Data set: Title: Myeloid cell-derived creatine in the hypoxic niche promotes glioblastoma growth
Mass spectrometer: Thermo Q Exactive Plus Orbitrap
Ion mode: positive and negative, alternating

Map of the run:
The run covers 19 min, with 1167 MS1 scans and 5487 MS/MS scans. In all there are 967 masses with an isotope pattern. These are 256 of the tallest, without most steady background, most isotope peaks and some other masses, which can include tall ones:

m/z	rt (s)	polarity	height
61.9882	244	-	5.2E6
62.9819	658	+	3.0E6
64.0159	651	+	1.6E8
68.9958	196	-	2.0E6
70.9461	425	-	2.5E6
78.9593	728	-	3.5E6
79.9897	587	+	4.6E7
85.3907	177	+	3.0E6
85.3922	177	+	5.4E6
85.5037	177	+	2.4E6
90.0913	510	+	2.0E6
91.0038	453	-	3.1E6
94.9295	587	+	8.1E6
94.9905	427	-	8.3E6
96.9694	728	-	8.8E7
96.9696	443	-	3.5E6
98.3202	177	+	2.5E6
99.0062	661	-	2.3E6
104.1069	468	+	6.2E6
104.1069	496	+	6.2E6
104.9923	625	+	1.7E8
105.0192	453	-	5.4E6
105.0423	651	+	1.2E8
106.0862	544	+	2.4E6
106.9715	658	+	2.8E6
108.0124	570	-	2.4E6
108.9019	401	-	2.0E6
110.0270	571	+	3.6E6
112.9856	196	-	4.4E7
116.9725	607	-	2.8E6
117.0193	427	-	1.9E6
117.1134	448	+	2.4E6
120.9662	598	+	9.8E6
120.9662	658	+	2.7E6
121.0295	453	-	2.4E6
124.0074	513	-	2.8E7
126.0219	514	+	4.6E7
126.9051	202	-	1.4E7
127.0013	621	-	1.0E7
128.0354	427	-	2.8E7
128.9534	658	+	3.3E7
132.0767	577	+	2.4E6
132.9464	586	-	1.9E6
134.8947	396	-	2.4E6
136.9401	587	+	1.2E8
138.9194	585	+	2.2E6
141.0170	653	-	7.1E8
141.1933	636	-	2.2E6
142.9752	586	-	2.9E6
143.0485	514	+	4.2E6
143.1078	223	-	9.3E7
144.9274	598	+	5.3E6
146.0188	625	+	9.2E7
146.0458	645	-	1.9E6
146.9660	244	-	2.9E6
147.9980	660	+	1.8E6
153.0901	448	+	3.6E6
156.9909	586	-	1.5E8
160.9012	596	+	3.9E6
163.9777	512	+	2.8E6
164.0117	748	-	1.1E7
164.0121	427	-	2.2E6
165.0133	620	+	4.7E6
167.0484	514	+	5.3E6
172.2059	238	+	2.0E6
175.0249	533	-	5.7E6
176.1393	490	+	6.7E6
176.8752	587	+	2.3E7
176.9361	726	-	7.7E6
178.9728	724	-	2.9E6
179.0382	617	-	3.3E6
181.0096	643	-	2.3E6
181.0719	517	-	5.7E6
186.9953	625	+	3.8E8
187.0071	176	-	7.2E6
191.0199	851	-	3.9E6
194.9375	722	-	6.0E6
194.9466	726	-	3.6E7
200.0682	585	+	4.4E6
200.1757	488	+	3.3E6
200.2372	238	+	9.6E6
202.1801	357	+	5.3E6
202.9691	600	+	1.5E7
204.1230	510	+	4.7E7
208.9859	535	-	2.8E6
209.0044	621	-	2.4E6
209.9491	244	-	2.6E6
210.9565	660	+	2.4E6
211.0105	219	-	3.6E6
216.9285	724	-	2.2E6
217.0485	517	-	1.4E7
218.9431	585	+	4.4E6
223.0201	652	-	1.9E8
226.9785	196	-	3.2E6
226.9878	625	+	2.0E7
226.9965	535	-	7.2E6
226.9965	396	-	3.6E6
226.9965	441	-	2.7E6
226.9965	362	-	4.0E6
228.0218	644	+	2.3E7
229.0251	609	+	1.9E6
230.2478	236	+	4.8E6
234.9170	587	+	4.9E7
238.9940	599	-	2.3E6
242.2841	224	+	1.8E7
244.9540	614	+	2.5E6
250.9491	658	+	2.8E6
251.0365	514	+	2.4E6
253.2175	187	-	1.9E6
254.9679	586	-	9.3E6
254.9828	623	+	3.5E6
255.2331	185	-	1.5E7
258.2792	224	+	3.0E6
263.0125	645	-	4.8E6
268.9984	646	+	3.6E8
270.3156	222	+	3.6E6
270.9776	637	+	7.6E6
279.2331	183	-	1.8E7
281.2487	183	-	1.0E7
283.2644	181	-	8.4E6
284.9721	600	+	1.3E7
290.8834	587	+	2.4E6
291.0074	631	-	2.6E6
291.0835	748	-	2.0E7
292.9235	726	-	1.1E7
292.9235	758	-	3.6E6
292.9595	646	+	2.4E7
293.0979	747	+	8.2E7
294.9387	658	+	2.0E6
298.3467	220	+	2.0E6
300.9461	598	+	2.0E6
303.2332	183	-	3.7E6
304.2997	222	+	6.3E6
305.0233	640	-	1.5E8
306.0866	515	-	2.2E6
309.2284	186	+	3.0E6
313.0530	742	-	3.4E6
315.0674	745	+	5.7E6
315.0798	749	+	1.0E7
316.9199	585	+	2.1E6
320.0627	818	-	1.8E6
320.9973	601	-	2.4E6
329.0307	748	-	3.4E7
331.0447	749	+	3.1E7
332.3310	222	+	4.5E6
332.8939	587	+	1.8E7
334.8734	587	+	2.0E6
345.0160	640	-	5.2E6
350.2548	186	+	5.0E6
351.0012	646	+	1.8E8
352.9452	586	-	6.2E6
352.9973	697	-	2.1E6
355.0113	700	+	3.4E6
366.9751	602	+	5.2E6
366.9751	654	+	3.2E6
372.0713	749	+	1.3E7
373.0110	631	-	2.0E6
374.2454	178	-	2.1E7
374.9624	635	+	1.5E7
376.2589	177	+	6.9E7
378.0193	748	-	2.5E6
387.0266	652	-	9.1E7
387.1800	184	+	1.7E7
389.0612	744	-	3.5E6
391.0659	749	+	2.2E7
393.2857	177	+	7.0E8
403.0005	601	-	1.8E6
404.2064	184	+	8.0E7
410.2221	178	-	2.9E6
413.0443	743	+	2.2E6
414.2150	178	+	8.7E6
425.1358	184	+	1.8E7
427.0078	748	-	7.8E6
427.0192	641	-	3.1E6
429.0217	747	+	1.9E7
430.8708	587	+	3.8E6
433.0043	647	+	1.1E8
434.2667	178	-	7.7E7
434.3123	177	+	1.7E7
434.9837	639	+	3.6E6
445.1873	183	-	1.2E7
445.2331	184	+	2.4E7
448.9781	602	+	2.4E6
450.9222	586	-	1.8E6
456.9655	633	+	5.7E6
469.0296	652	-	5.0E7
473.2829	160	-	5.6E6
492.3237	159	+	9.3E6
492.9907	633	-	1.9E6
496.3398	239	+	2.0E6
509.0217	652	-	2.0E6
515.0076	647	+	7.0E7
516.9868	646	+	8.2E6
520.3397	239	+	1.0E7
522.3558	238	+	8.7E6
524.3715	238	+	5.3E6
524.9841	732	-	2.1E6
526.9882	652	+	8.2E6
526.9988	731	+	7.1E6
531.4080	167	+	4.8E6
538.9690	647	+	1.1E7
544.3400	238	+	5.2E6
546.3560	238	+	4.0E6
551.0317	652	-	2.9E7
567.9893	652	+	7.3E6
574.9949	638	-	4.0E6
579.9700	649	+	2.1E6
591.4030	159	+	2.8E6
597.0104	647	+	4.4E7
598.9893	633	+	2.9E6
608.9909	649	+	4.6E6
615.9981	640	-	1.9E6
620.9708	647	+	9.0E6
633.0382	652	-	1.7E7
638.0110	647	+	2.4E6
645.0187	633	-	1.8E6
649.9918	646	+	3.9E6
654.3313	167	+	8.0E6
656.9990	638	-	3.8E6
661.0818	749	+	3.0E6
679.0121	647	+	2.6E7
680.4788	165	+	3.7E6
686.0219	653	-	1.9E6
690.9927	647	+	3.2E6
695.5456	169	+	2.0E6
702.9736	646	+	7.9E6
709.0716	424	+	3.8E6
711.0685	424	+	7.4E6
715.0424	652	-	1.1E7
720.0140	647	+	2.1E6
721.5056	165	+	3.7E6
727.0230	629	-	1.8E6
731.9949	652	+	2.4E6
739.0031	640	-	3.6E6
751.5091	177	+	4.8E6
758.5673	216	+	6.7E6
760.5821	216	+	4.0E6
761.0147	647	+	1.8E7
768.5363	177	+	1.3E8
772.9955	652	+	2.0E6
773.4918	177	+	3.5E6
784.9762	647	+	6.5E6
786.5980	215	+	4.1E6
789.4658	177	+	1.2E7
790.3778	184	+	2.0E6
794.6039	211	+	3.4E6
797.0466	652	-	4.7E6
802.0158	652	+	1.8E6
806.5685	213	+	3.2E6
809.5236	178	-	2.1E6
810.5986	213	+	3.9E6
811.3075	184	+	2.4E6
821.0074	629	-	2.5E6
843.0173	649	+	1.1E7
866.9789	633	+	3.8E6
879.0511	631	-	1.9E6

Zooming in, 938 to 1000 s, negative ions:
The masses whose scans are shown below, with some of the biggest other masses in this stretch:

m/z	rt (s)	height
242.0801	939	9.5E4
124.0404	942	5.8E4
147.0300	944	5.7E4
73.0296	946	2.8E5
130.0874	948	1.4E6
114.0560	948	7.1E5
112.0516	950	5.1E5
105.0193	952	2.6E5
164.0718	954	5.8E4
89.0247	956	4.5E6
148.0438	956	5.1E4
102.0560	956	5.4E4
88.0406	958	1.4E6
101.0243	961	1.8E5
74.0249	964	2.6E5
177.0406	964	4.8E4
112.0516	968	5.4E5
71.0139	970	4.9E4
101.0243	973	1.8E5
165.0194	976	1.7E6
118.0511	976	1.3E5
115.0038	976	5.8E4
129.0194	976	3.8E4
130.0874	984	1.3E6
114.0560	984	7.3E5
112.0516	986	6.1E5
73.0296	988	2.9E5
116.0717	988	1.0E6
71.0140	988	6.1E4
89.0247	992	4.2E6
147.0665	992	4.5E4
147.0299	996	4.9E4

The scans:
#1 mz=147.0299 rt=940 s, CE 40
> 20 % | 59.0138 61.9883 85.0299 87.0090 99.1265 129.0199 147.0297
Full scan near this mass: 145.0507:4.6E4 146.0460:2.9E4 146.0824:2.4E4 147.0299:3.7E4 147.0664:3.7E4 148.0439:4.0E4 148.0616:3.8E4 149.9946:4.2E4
The ion is C5H7O5-. This scan alone may not settle the call.
Annotated peaks: 59.0138: C2H3O2-; 85.0299: C4H5O2-; 87.0090: C3H3O3-; 129.0199: C5H5O4-; 147.0297: precursor

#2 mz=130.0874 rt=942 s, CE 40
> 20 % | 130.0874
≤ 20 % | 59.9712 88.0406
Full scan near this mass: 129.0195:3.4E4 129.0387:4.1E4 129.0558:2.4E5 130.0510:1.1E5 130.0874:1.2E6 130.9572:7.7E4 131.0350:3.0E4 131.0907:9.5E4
The ion is C6H12NO2-. This scan alone may not settle the call.
Annotated peaks: 88.0406: C3H6NO2-; 130.0874: precursor

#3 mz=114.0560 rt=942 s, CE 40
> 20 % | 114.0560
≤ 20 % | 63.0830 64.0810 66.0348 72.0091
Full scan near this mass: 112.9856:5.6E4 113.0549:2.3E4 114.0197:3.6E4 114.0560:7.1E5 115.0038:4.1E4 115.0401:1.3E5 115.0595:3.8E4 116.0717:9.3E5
Likely formula C5H9NO2 ([M-H]-, ion C5H8NO2-).
Annotated peaks: 66.0348: C4H4N-; 72.0091: C2H2NO2-; 114.0560: precursor

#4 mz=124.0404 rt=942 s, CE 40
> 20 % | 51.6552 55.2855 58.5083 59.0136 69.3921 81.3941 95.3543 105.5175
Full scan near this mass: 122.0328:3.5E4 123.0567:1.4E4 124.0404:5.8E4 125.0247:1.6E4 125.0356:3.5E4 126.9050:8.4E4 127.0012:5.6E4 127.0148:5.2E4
Ion formula probably C6H6NO2-. This scan alone may not settle the call. Much of the strong signal is not assigned to this ion.

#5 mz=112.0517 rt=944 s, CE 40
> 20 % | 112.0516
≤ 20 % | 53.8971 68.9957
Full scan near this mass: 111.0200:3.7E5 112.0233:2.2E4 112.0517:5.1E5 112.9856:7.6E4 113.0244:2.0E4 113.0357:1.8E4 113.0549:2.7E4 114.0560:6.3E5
The ion is C4H6N3O-. This scan alone may not settle the call.

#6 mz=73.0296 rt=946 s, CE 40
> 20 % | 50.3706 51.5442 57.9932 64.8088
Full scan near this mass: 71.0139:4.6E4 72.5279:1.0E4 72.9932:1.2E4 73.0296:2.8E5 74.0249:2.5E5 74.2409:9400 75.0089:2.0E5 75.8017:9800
The ion is C3H5O2-. Possibly formed in the source. Much of the strong signal is not assigned to this ion.

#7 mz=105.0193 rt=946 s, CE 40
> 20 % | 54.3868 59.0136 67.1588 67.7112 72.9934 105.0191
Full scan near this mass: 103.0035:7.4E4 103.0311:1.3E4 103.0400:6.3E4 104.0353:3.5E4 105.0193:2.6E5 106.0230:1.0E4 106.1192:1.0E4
The ion is C3H5O4-. Likely class: Organooxygen compounds.
Annotated peaks: 59.0136: C2H3O2-; 72.9934: C2HO3-; 105.0191: precursor

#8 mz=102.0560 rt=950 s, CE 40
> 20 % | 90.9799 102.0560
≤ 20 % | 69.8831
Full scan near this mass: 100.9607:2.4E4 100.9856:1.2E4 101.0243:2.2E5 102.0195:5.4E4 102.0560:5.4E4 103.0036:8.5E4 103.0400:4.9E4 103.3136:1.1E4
Ion formula probably C4H8NO2-. This scan alone may not settle the call. The spectrum may be mixed.

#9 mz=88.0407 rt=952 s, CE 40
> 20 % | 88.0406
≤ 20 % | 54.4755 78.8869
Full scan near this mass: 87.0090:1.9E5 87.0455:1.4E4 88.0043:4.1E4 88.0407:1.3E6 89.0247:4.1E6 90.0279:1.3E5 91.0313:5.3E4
The ion is C3H6NO2-. Possibly formed in the source.

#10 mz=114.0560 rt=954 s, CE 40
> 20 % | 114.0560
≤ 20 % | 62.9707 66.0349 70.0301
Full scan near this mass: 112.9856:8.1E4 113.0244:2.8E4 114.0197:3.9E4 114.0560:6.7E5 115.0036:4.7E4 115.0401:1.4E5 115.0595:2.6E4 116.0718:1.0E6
Likely formula C5H9NO2 ([M-H]-, ion C5H8NO2-).
Annotated peaks: 66.0349: C4H4N-; 70.0301: C3H4NO-; 114.0560: precursor

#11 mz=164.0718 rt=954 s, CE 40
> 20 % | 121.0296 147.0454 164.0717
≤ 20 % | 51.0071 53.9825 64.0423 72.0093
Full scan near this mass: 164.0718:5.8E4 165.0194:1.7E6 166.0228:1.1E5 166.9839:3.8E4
Tentatively Phenylalanine, NC(Cc1ccccc1)C(=O)O (C9H11NO2, [M-H]-).
Annotated peaks: 72.0093: C2H2NO2-; 121.0296: C7H5O2-; 147.0454: C9H7O2-; 164.0717: precursor
Structure candidates for C9H11NO2 [M-H]-, most likely first: Phenylalanine, NC(Cc1ccccc1)C(=O)O, p=0.54; not listed, p=0.46

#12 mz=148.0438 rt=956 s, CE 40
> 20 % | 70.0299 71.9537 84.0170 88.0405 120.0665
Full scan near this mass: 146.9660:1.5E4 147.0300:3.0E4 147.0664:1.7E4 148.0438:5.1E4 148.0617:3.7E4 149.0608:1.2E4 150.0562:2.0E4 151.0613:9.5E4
The ion is C5H10NO2S-. Much of the strong signal is not assigned to this ion.

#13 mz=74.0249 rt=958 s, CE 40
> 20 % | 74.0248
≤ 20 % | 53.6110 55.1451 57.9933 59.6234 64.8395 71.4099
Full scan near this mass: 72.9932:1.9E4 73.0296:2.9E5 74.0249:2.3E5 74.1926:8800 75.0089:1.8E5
Ion formula probably C2H4NO2-. This scan alone may not settle the call.

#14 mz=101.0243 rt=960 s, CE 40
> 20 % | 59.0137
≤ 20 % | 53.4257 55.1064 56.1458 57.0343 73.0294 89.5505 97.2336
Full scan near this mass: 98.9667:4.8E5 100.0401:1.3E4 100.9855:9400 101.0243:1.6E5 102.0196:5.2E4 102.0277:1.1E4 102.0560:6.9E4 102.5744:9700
The ion is C4H5O3-.
Annotated peaks: 57.0343: C3H5O-; 59.0137: C2H3O2-; 73.0294: C3H5O2-

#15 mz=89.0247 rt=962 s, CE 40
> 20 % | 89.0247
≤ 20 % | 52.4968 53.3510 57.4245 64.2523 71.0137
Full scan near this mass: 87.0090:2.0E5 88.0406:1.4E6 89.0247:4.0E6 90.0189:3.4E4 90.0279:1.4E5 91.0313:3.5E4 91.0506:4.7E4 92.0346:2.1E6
The ion is C3H5O3-. This scan alone may not settle the call.

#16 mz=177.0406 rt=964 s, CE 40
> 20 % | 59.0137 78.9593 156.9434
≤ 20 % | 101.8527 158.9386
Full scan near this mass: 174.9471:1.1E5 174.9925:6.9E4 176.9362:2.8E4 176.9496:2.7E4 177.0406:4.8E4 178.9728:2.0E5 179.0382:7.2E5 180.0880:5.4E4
Ion formula probably C6H9O6-. Much of the strong signal is not assigned to this ion. The spectrum may be mixed.

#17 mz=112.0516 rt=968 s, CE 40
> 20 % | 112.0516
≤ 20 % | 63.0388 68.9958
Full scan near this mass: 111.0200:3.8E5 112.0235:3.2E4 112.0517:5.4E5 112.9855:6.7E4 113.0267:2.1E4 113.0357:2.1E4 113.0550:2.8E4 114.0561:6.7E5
Ion formula probably C4H6N3O-. This scan alone may not settle the call.

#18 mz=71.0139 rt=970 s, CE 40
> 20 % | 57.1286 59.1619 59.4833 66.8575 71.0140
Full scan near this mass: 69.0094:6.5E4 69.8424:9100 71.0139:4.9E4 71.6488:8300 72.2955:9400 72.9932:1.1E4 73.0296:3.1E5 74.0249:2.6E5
The ion is C3H3O2-. Possibly formed in the source. Much of the strong signal is not assigned to this ion.

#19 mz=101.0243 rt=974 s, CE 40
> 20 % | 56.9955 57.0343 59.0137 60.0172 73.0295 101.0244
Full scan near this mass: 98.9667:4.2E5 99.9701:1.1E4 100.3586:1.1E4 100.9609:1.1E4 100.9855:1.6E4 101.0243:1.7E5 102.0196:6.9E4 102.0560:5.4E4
The ion is C4H5O3-.
Annotated peaks: 57.0343: C3H5O-; 59.0137: C2H3O2-; 73.0295: C3H5O2-; 101.0244: precursor

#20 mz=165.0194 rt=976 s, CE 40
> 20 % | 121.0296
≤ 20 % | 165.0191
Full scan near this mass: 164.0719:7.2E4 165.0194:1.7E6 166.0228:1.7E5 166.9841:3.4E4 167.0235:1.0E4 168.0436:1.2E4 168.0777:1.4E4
Likely formula C8H6O4 ([M-H]-, ion C8H5O4-).
Annotated peaks: 121.0296: C7H5O2-; 165.0191: precursor
Structure candidates for C8H6O4 [M-H]-, most likely first: Terephthalic acid, O=C(O)c1ccc(C(=O)O)cc1, p=0.48; not listed, p=0.52

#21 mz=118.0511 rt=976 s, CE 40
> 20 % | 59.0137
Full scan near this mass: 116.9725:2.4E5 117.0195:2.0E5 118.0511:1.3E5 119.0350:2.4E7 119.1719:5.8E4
Likely formula C4H9NO3 ([M-H]-, ion C4H8NO3-). Likely class: Carboxylic acids and derivatives.
Annotated peaks: 59.0137: C2H3O2-
Structure candidates for C4H9NO3 [M-H]-, most likely first: threonine, CC(O)C(N)C(=O)O, p=0.44; N-hydroxy-N-(2-hydroxyethyl)acetamide, CC(=O)N(O)CCO, p=0.09; .gamma.-Amino-.beta.-hydroxybutyric acid, NCC(O)CC(=O)O, p=0.08; N-ethoxy-N-hydroxyacetamide, CCON(O)C(C)=O, p=0.08; N-hydroxy-N-(1-hydroxyethyl)acetamide, CC(=O)N(O)C(C)O, p=0.05; not listed, p=0.26

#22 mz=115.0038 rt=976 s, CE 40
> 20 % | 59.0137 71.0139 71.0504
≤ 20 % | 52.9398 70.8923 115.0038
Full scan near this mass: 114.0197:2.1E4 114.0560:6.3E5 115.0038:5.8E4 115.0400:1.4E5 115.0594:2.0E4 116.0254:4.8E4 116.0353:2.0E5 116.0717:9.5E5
The ion is C4H3O4-.
Annotated peaks: 59.0137: C2H3O2-; 71.0139: C3H3O2-; 115.0038: precursor

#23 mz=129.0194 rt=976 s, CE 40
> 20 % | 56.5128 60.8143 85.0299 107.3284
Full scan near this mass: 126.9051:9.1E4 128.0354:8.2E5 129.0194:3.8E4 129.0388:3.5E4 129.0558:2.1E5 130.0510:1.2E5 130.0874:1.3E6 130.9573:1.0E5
The ion is C5H5O4-. This scan alone may not settle the call. The spectrum may be mixed.

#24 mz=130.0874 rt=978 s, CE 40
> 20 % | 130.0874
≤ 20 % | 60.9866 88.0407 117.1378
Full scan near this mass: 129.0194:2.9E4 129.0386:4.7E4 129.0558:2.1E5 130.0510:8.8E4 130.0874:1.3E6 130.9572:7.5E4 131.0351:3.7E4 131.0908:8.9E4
The ion is C6H12NO2-.
Annotated peaks: 88.0407: C3H6NO2-; 130.0874: precursor

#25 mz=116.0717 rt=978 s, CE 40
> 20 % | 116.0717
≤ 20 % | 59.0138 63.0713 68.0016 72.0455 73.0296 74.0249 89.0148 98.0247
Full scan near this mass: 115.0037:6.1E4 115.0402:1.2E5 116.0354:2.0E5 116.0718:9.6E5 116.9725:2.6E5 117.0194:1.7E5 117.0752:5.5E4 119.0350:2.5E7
The ion is C5H10NO2-. Likely class: Carboxylic acids and derivatives.
Annotated peaks: 59.0138: C2H3O2-; 72.0455: C3H6NO-; 73.0296: C3H5O2-; 74.0249: C2H4NO2-; 116.0717: precursor

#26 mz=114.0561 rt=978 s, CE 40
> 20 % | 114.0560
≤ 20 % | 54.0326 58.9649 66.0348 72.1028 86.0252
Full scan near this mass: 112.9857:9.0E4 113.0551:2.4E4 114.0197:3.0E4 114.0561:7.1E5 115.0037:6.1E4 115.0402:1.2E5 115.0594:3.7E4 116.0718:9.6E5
The ion is C5H8NO2-.
Annotated peaks: 66.0348: C4H4N-; 86.0252: C3H4NO2-; 114.0560: precursor

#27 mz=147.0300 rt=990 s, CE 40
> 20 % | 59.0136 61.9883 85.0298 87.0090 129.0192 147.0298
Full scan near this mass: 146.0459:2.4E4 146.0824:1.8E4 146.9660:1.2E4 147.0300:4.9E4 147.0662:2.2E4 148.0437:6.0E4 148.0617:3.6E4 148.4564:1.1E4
The ion is C5H7O5-. This scan alone may not settle the call.
Annotated peaks: 59.0136: C2H3O2-; 85.0298: C4H5O2-; 87.0090: C3H3O3-; 129.0192: C5H5O4-; 147.0298: precursor

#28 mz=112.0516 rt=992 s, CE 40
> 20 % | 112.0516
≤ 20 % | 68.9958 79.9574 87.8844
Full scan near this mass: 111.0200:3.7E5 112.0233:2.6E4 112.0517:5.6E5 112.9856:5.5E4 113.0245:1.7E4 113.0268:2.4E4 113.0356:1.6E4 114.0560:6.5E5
Ion formula probably C4H6N3O-.

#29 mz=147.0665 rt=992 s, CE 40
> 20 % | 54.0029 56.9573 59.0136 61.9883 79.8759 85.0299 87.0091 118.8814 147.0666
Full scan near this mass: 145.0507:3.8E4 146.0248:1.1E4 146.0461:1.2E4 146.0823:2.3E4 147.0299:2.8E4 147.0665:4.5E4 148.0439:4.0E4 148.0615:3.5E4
Ion formula probably C6H11O4-. The call may need more than this one scan.
Annotated peaks: 59.0136: C2H3O2-; 85.0299: C4H5O2-; 87.0091: C3H3O3-; 147.0666: precursor

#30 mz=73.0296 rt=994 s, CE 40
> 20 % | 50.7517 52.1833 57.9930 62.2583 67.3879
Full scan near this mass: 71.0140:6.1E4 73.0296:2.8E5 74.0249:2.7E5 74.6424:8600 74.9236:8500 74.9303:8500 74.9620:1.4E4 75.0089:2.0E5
Ion formula probably C3H5O2-. Possibly formed in the source. Much of the strong signal is not assigned to this ion.

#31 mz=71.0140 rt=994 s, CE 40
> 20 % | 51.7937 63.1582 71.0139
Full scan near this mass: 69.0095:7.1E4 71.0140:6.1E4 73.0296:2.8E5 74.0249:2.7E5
The ion is C3H3O2-. Possibly formed in the source.

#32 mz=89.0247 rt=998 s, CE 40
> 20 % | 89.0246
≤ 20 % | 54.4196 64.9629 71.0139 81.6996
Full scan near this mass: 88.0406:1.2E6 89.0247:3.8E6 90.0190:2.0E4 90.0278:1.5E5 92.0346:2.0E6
Ion formula probably C3H5O3-. This scan alone may not settle the call.

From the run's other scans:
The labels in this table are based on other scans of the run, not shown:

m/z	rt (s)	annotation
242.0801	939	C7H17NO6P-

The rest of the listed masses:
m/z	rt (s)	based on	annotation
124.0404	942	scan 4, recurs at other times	tentatively C6H6NO2- (the spectrum may be mixed) (perhaps background, or a peak's tail)
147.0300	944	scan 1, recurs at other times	probably C5H7O5- (perhaps background, or a peak's tail)
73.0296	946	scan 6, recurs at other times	probably C3H5O2- (the spectrum may be mixed) (perhaps background, or a peak's tail)
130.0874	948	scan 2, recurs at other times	probably C6H12NO2- (perhaps background, or a peak's tail)
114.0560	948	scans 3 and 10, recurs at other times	probably C5H9NO2 [M-H]- (perhaps background, or a peak's tail)
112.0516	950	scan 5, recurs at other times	probably C4H6N3O- (perhaps background, or a peak's tail)
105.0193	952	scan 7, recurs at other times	C3H5O4- (perhaps background, or a peak's tail)
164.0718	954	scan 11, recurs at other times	tentatively Phenylalanine, C9H11NO2 [M-H]- (perhaps background, or a peak's tail)
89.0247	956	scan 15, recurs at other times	probably C3H5O3- (perhaps background, or a peak's tail)
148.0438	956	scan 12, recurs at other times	probably C5H10NO2S- (the spectrum may be mixed) (perhaps background, or a peak's tail)
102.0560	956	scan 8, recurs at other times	tentatively C4H8NO2- (the spectrum may be mixed) (perhaps background, or a peak's tail)
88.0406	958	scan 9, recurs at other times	probably C3H6NO2- (perhaps background, or a peak's tail)
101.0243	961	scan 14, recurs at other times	C4H5O3- (perhaps background, or a peak's tail)
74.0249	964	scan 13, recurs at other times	tentatively C2H4NO2- (perhaps background, or a peak's tail)
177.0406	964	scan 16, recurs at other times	tentatively C6H9O6- (the spectrum may be mixed) (perhaps background, or a peak's tail)
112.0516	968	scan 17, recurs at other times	tentatively C4H6N3O- (perhaps background, or a peak's tail)
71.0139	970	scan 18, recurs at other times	probably C3H3O2- (the spectrum may be mixed) (perhaps background, or a peak's tail)
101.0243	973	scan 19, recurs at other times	C4H5O3- (perhaps background, or a peak's tail)
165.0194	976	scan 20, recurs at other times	probably C8H6O4 [M-H]- (perhaps background, or a peak's tail)
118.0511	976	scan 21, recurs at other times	probably C4H9NO3 [M-H]- (perhaps background, or a peak's tail)
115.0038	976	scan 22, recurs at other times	C4H3O4- (perhaps background, or a peak's tail)
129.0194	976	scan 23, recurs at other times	probably C5H5O4- (the spectrum may be mixed) (perhaps background, or a peak's tail)
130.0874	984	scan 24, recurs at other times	C6H12NO2- (perhaps background, or a peak's tail)
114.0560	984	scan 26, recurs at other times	C5H8NO2- (perhaps background, or a peak's tail)
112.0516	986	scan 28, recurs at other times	tentatively C4H6N3O- (perhaps background, or a peak's tail)
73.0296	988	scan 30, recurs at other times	tentatively C3H5O2- (the spectrum may be mixed) (perhaps background, or a peak's tail)
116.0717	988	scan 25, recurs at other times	C5H10NO2- (perhaps background, or a peak's tail)
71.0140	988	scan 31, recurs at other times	probably C3H3O2- (perhaps background, or a peak's tail)
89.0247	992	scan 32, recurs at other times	tentatively C3H5O3- (perhaps background, or a peak's tail)
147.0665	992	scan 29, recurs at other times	tentatively C6H11O4- (perhaps background, or a peak's tail)
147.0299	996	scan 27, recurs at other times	probably C5H7O5- (perhaps background, or a peak's tail)